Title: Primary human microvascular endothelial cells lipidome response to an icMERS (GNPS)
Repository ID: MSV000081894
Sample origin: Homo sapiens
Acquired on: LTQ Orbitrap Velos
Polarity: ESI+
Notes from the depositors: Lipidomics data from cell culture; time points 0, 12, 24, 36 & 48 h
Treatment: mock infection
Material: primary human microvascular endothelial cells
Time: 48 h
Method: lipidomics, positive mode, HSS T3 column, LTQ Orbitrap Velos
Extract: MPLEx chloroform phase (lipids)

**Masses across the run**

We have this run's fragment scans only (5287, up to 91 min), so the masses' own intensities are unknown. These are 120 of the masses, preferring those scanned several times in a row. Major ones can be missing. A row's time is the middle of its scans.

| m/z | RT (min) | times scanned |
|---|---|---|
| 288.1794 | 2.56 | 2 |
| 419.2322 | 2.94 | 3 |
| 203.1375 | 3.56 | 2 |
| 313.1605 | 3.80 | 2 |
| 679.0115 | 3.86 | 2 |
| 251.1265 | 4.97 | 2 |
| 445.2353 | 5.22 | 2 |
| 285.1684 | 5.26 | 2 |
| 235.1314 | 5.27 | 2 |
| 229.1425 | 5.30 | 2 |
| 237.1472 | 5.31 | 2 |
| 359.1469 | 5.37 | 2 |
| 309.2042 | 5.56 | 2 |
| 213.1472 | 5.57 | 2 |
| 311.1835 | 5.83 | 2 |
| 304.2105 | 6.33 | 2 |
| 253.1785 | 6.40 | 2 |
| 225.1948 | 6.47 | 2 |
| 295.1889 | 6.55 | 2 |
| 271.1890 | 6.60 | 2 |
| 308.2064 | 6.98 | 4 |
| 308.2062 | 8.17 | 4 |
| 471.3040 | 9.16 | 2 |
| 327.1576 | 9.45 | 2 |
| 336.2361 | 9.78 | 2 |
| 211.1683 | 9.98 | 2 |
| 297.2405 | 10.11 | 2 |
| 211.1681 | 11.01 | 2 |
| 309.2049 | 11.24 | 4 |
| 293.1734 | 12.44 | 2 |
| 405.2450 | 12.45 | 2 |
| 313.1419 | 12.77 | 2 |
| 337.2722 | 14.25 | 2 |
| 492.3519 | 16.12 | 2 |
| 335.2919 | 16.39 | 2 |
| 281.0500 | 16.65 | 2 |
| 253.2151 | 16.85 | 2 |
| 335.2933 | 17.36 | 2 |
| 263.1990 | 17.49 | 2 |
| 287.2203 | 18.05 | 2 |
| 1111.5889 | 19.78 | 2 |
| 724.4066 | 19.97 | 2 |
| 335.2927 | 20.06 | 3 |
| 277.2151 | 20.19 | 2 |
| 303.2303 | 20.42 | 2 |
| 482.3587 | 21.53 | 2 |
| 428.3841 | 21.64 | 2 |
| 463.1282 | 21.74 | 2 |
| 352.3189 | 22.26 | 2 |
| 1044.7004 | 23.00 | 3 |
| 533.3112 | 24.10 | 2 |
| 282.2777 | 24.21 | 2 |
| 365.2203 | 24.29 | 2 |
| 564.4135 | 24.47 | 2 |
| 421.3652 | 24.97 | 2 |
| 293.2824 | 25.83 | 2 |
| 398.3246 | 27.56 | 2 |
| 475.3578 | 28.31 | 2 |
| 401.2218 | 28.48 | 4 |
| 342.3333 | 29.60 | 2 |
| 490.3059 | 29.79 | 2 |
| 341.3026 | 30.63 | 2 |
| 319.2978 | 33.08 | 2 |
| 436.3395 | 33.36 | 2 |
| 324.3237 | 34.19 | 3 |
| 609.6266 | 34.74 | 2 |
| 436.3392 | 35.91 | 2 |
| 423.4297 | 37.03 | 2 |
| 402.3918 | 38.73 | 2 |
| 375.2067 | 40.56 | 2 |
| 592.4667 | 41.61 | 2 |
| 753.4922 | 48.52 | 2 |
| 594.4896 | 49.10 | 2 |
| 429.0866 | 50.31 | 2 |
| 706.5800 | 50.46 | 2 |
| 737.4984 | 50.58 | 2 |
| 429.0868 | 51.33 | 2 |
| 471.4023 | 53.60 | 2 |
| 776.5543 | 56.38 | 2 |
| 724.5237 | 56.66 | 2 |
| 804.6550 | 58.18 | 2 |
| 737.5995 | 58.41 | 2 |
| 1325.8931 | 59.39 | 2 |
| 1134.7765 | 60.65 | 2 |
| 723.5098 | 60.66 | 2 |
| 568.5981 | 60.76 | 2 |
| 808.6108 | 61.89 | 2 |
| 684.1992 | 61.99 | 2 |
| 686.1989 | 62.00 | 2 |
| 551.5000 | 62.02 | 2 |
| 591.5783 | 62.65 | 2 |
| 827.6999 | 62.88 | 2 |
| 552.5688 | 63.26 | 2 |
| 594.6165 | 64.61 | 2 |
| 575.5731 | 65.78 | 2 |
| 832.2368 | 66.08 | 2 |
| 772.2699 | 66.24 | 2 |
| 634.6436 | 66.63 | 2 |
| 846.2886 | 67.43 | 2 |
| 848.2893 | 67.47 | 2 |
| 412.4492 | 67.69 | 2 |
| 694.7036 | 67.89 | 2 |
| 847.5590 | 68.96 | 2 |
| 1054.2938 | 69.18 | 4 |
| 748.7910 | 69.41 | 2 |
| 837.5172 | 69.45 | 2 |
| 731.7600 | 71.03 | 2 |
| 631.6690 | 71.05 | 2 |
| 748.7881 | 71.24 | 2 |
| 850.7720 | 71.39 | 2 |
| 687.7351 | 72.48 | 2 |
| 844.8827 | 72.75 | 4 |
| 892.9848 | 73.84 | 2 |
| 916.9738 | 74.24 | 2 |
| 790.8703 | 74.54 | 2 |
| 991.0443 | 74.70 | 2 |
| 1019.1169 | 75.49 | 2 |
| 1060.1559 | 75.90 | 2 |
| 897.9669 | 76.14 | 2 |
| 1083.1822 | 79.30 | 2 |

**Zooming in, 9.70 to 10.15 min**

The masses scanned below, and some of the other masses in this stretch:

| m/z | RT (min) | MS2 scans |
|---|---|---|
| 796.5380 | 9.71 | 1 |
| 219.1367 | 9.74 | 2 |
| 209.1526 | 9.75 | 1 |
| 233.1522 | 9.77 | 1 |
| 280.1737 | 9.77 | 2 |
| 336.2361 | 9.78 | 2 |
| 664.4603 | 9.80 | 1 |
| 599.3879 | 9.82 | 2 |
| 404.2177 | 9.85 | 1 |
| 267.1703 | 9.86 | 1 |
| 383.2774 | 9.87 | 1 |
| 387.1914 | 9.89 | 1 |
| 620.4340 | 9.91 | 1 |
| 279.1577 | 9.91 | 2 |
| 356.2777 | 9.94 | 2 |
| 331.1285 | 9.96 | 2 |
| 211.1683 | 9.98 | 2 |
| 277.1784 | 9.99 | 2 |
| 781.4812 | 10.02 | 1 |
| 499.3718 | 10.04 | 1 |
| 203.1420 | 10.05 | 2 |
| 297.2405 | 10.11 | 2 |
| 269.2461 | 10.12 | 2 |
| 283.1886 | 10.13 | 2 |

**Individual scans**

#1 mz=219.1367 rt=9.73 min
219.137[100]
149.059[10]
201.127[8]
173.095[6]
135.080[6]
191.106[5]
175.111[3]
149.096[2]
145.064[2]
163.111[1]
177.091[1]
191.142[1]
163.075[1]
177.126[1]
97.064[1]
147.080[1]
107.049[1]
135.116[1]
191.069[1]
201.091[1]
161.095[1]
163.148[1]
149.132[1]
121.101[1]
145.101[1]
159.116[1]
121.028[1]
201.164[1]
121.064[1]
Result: Composition C14H19O2+; not identified further.
Fragment ions:
  219.137 = precursor
  201.127 = C14H17O+ (H2O lost)
  191.142 = C13H19O+ (CO lost)
  191.106 = C12H15O2+ (C2H4 lost)
  177.126 = C12H17O+ (C2H2O lost)
  177.091 = C11H13O2+ (C3H6 lost)
  175.111 = C12H15O+ (C2H4O lost)
  173.095 = C12H13O+ (C2H6O lost)
  163.148 = C12H19+ (C2O2 lost)
  163.111 = C11H15O+ (C3H4O lost)
  163.075 = C10H11O2+ (C4H8 lost)
  161.095 = C11H13O+ (C3H6O lost)
  159.116 = C12H15+ (C2H4O2 lost)
  149.132 = C11H17+ (C3H2O2 lost)
  149.096 = C10H13O+ (C4H6O lost)
  149.059 = C9H9O2+ (C5H10 lost)
  147.080 = C10H11O+ (C4H8O lost)
  145.101 = C11H13+ (C3H6O2 lost)
  145.064 = C10H9O+ (C4H10O lost)
  135.116 = C10H15+ (C4H4O2 lost)
  135.080 = C9H11O+ (C5H8O lost)
  121.101 = C9H13+ (C5H6O2 lost)
  121.064 = C8H9O+ (C6H10O lost)
  121.028 = C7H5O2+ (C7H14 lost)
  107.049 = C7H7O+
  97.064 = C6H9O+

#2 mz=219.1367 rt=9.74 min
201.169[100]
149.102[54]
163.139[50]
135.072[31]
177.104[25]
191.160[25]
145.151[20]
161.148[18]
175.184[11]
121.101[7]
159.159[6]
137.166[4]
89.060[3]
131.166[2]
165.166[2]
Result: Composition C14H19O2+; not identified further. This scan alone may not settle the call. Some main peaks are unassigned, so the spectrum may be mixed.

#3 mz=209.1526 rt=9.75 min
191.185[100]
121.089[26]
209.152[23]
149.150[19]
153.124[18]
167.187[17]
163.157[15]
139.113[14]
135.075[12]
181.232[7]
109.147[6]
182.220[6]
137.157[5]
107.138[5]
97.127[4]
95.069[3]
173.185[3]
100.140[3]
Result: Tentative composition C13H21O2+. The call may need more than this one scan. Some main peaks are unassigned, so the spectrum may be mixed.

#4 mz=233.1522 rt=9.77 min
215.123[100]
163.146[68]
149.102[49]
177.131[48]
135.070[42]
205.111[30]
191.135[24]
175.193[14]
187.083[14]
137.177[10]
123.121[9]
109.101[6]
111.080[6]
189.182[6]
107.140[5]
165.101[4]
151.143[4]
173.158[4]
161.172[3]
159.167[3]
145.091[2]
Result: Composition C15H21O2+; not identified further. This scan alone may not settle the call. Some main peaks are unassigned, so the spectrum may be mixed.

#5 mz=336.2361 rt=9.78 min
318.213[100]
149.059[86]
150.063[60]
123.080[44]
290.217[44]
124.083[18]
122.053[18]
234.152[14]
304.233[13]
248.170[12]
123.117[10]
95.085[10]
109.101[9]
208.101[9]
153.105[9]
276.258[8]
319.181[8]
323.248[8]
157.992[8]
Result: Tentative composition C16H34NO6+. The call may need more than this one scan.

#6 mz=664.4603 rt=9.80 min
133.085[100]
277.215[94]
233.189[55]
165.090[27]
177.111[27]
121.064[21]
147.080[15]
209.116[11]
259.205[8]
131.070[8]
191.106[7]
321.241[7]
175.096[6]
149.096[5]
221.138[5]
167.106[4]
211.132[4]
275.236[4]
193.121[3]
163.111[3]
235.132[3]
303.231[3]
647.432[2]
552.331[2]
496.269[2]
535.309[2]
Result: Ion C34H66NO11+, likely [M+NH4]+ of C34H62O11; structure open. Likely class: Benzene and substituted derivatives.
Fragment ions:
  321.241 = C20H33O3+
  277.215 = C18H29O2+
  259.205 = C18H27O+
  233.189 = C16H25O+
  221.138 = C10H21O5+
  209.116 = C12H17O3+
  191.106 = C12H15O2+
  177.111 = C8H17O4+
  175.096 = C8H15O4+
  167.106 = C10H15O2+
  165.090 = C10H13O2+
  149.096 = C10H13O+
  147.080 = C10H11O+
  133.085 = C6H13O3+
  131.070 = C6H11O3+
  121.064 = C8H9O+
Structure candidates for C34H62O11 [M+NH4]+, most likely first:
  Oxtoxynol-10, CC(C)(C)CC(C)(C)c1ccc(OCCOCCOCCOCCOCCOCCOCCOCCOCCOCCO)cc1 0.47
  CCCCCCCCc1ccc(OCCOCCOCCOCCOCCOCCOCCOCCOCCOCCO)cc1 0.09
  CCCCCC(C)(C)c1ccc(OCCOCCOCCOCCOCCOCCOCCOCCOCCOCCO)cc1 0.03
  none of these 0.41

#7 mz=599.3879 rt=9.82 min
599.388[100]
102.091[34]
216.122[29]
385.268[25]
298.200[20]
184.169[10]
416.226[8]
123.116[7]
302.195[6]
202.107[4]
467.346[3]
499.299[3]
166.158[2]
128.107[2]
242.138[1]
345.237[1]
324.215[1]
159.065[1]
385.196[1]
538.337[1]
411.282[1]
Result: Fragments with one fitting formula: 166.158 C11H20N+, 128.107 C7H14NO+, 123.116 C9H15+. Candidate ion formulas, none certain: C31H55N2O9+, score 0.39.

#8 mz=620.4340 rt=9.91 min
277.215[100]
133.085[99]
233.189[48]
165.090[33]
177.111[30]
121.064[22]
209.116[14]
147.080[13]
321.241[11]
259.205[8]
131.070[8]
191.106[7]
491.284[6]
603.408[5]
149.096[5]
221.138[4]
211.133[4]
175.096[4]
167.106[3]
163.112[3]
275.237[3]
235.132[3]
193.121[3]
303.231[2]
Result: Ion C32H62NO10+, likely [M+NH4]+ of C32H58O10; structure open. Likely class: Benzene and substituted derivatives.
Fragment ions:
  603.408 = C32H59O10+ (NH3 lost)
  491.284 = C24H43O10+
  321.241 = C20H33O3+
  277.215 = C18H29O2+
  259.205 = C18H27O+
  233.189 = C16H25O+
  221.138 = C10H21O5+
  209.116 = C12H17O3+
  191.106 = C12H15O2+
  177.111 = C8H17O4+
  165.090 = C10H13O2+
  149.096 = C10H13O+
  147.080 = C10H11O+
  133.085 = C6H13O3+
  131.070 = C6H11O3+
  121.064 = C8H9O+
Structure candidates for C32H58O10 [M+NH4]+, most likely first:
  Igepal CA, CC(C)(C)CC(C)(C)c1ccc(OCCOCCOCCOCCOCCOCCOCCOCCOCCO)cc1 0.44
  CCCCCCCCc1ccc(OCCOCCOCCOCCOCCOCCOCCOCCOCCO)cc1 0.14
  none of these 0.42

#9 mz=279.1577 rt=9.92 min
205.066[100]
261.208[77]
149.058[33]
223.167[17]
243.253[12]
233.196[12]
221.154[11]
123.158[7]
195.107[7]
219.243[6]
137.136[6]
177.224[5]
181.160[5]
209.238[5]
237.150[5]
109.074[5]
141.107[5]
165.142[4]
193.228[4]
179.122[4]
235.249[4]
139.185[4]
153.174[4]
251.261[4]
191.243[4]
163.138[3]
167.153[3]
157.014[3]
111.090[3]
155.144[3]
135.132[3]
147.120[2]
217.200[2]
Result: Tentative composition C16H23O4+. Some main peaks are unassigned, so the spectrum may be mixed.

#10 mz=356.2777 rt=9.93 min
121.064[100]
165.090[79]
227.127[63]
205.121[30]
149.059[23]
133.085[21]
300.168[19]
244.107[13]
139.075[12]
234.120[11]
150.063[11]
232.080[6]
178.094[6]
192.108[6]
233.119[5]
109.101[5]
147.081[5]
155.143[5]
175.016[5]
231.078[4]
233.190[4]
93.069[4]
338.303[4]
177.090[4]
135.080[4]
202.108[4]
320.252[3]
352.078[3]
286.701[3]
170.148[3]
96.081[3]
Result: [M+NH4]+ of C20H34O4; a weak lead is CC(C)(C)CC(C)(C)c1ccc(OCCOCCOCCO)cc1 or something close to it.
Fragment ions:
  227.127 = C12H19O4+
  165.090 = C10H13O2+
  155.143 = C10H19O+
  149.059 = C9H9O2+
  147.081 = C10H11O+
  139.075 = C8H11O2+
  121.064 = C8H9O+
  109.101 = C8H13+
Structure candidates for C20H34O4 [M+NH4]+, most likely first:
  CC(C)(C)CC(C)(C)c1ccc(OCCOCCOCCO)cc1 0.35
  CCCCCC(C)(C)c1ccc(OCCOCCOCCO)cc1 0.06
  none of these 0.59

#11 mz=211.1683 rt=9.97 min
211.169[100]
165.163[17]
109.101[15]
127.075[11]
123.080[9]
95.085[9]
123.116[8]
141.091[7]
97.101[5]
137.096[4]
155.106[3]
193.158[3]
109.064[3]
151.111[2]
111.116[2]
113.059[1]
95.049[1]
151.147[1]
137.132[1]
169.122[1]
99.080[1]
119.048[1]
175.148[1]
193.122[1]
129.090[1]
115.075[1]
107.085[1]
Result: Ion C13H23O2+, likely [M+H]+ of C13H22O2; structure open.
Fragment ions:
  211.169 = precursor
  193.158 = C13H21O+ (H2O lost)
  175.148 = C13H19+ (2 H2O lost)
  169.122 = C10H17O2+ (C3H6 lost)
  165.163 = C12H21+ (CH2O2 lost)
  155.106 = C9H15O2+ (C4H8 lost)
  151.147 = C11H19+ (C2H4O2 lost)
  151.111 = C10H15O+ (C3H8O lost)
  141.091 = C8H13O2+ (C5H10 lost)
  137.132 = C10H17+ (C3H6O2 lost)
  137.096 = C9H13O+ (C4H10O lost)
  127.075 = C7H11O2+ (C6H12 lost)
  123.116 = C9H15+ (C4H8O2 lost)
  123.080 = C8H11O+ (C5H12O lost)
  113.059 = C6H9O2+ (C7H14 lost)
  111.116 = C8H15+
  109.101 = C8H13+
  109.064 = C7H9O+
  99.080 = C6H11O+
  97.101 = C7H13+
  95.085 = C7H11+
  95.049 = C6H7O+
Structure candidates for C13H22O2 [M+H]+, most likely first:
  2-heptyl-3,4-dimethyl-2H-furan-5-one, CCCCCCCC1OC(=O)C(C)=C1C 0.17
  5-methyl-3-(5-methylheptyl)furan-2(5H)-one, CCC(C)CCCCC1=CC(C)OC1=O 0.04
  3-nonylideneoxolan-2-one, CCCCCCCCC=C1CCOC1=O 0.03
  none of these 0.76

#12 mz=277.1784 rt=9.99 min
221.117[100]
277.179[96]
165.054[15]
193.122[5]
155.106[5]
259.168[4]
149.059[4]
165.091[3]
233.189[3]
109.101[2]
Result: Composition C17H25O3+; not identified further.
Fragment ions:
  277.179 = precursor
  259.168 = C17H23O2+ (H2O lost)
  221.117 = C13H17O3+ (C4H8 lost)
  193.122 = C12H17O2+ (C5H8O lost)
  165.054 = C9H9O3+
  155.106 = C9H15O2+

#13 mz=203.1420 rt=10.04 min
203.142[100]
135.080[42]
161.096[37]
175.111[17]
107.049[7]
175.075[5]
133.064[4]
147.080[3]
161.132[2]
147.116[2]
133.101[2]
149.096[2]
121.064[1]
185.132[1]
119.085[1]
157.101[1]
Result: Composition C14H19O+; not identified further.
Fragment ions:
  203.142 = precursor
  175.111 = C12H15O+ (C2H4 lost)
  161.132 = C12H17+ (C2H2O lost)
  161.096 = C11H13O+ (C3H6 lost)
  149.096 = C10H13O+ (C4H6 lost)
  147.116 = C11H15+ (C3H4O lost)
  147.080 = C10H11O+ (C4H8 lost)
  135.080 = C9H11O+ (C5H8 lost)
  133.101 = C10H13+ (C4H6O lost)
  133.064 = C9H9O+ (C5H10 lost)
  107.049 = C7H7O+ (C7H12 lost)

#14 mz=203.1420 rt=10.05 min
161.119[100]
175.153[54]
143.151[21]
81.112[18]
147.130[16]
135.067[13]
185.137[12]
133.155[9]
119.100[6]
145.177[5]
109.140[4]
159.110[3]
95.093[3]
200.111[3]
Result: Composition C14H19O+; not identified further. This scan alone may not settle the call. Some main peaks are unassigned, so the spectrum may be mixed.

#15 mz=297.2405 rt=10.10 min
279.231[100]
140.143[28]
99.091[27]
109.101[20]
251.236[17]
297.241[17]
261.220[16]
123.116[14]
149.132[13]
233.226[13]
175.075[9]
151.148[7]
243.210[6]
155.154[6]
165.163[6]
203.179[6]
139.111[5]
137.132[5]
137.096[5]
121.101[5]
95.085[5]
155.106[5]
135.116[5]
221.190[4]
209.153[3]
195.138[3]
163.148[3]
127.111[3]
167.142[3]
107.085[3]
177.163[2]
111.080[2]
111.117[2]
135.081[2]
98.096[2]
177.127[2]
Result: Composition C18H33O3+; not identified further.
Fragment ions:
  297.241 = precursor
  279.231 = C18H31O2+ (H2O lost)
  261.220 = C18H29O+ (2 H2O lost)
  251.236 = C17H31O+ (CH2O2 lost)
  243.210 = C18H27+ (3 H2O lost)
  233.226 = C17H29+ (CH2O2 + H2O lost)
  203.179 = C15H23+
  165.163 = C12H21+
  155.106 = C9H15O2+
  151.148 = C11H19+
  149.132 = C11H17+
  139.111 = C9H15O+
  137.132 = C10H17+
  137.096 = C9H13O+
  135.116 = C10H15+
  123.116 = C9H15+
  121.101 = C9H13+
  109.101 = C8H13+
  95.085 = C7H11+

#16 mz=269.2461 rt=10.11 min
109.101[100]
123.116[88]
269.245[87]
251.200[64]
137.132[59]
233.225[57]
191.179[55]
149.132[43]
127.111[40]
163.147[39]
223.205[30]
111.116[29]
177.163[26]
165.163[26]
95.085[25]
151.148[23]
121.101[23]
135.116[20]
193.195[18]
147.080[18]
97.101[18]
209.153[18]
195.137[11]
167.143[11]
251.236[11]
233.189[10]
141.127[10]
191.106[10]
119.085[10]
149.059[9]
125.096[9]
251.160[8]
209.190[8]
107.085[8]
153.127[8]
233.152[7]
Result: Ion C17H33O2+, likely [M+H]+ of C17H32O2; structure open.
Fragment ions:
  269.245 = precursor
  251.236 = C17H31O+ (H2O lost)
  233.225 = C17H29+ (2 H2O lost)
  223.205 = C15H27O+ (C2H6O lost)
  209.190 = C14H25O+ (C3H8O lost)
  193.195 = C14H25+ (C3H8O2 lost)
  191.179 = C14H23+
  167.143 = C11H19O+
  165.163 = C12H21+
  153.127 = C10H17O+
  151.148 = C11H19+
  141.127 = C9H17O+
  137.132 = C10H17+
  135.116 = C10H15+
  127.111 = C8H15O+
  125.096 = C8H13O+
  123.116 = C9H15+
  121.101 = C9H13+
  119.085 = C9H11+
  111.116 = C8H15+
  109.101 = C8H13+
  107.085 = C8H11+
  97.101 = C7H13+
  95.085 = C7H11+

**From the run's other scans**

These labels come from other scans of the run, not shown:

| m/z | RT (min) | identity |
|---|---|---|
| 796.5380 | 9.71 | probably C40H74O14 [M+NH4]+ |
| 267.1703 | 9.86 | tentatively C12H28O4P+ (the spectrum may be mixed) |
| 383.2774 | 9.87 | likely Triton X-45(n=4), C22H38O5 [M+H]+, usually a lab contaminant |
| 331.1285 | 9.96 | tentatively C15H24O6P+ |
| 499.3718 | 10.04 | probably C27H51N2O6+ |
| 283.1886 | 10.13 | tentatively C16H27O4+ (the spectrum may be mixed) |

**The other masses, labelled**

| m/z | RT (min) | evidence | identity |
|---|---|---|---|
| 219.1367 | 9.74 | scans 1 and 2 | C14H19O2+ |
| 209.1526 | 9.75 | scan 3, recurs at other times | tentatively C13H21O2+ (the spectrum may be mixed) (perhaps background, or a peak's tail) |
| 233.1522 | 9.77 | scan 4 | probably C15H21O2+ (the spectrum may be mixed) |
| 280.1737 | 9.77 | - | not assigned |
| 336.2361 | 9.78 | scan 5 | tentatively C16H34NO6+ |
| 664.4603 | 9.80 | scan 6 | probably C34H62O11 [M+NH4]+ |
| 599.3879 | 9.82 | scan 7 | not assigned |
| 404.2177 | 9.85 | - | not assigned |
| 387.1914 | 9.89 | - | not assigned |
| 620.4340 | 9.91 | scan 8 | probably C32H58O10 [M+NH4]+ |
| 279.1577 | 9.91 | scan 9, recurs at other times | tentatively C16H23O4+ (the spectrum may be mixed) (perhaps background, or a peak's tail) |
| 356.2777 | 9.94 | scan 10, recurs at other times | tentatively CC(C)(C)CC(C)(C)c1ccc(OCCOCCOCCO)cc1 or an isomer, C20H34O4 [M+NH4]+, usually a lab contaminant (perhaps background, or a peak's tail) |
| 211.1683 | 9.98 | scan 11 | probably C13H22O2 [M+H]+ |
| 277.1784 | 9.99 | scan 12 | C17H25O3+ |
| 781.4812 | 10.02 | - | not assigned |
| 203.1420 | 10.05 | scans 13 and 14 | C14H19O+ |
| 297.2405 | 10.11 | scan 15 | C18H33O3+ |
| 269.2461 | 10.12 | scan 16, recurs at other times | probably C17H32O2 [M+H]+ (perhaps background, or a peak's tail) |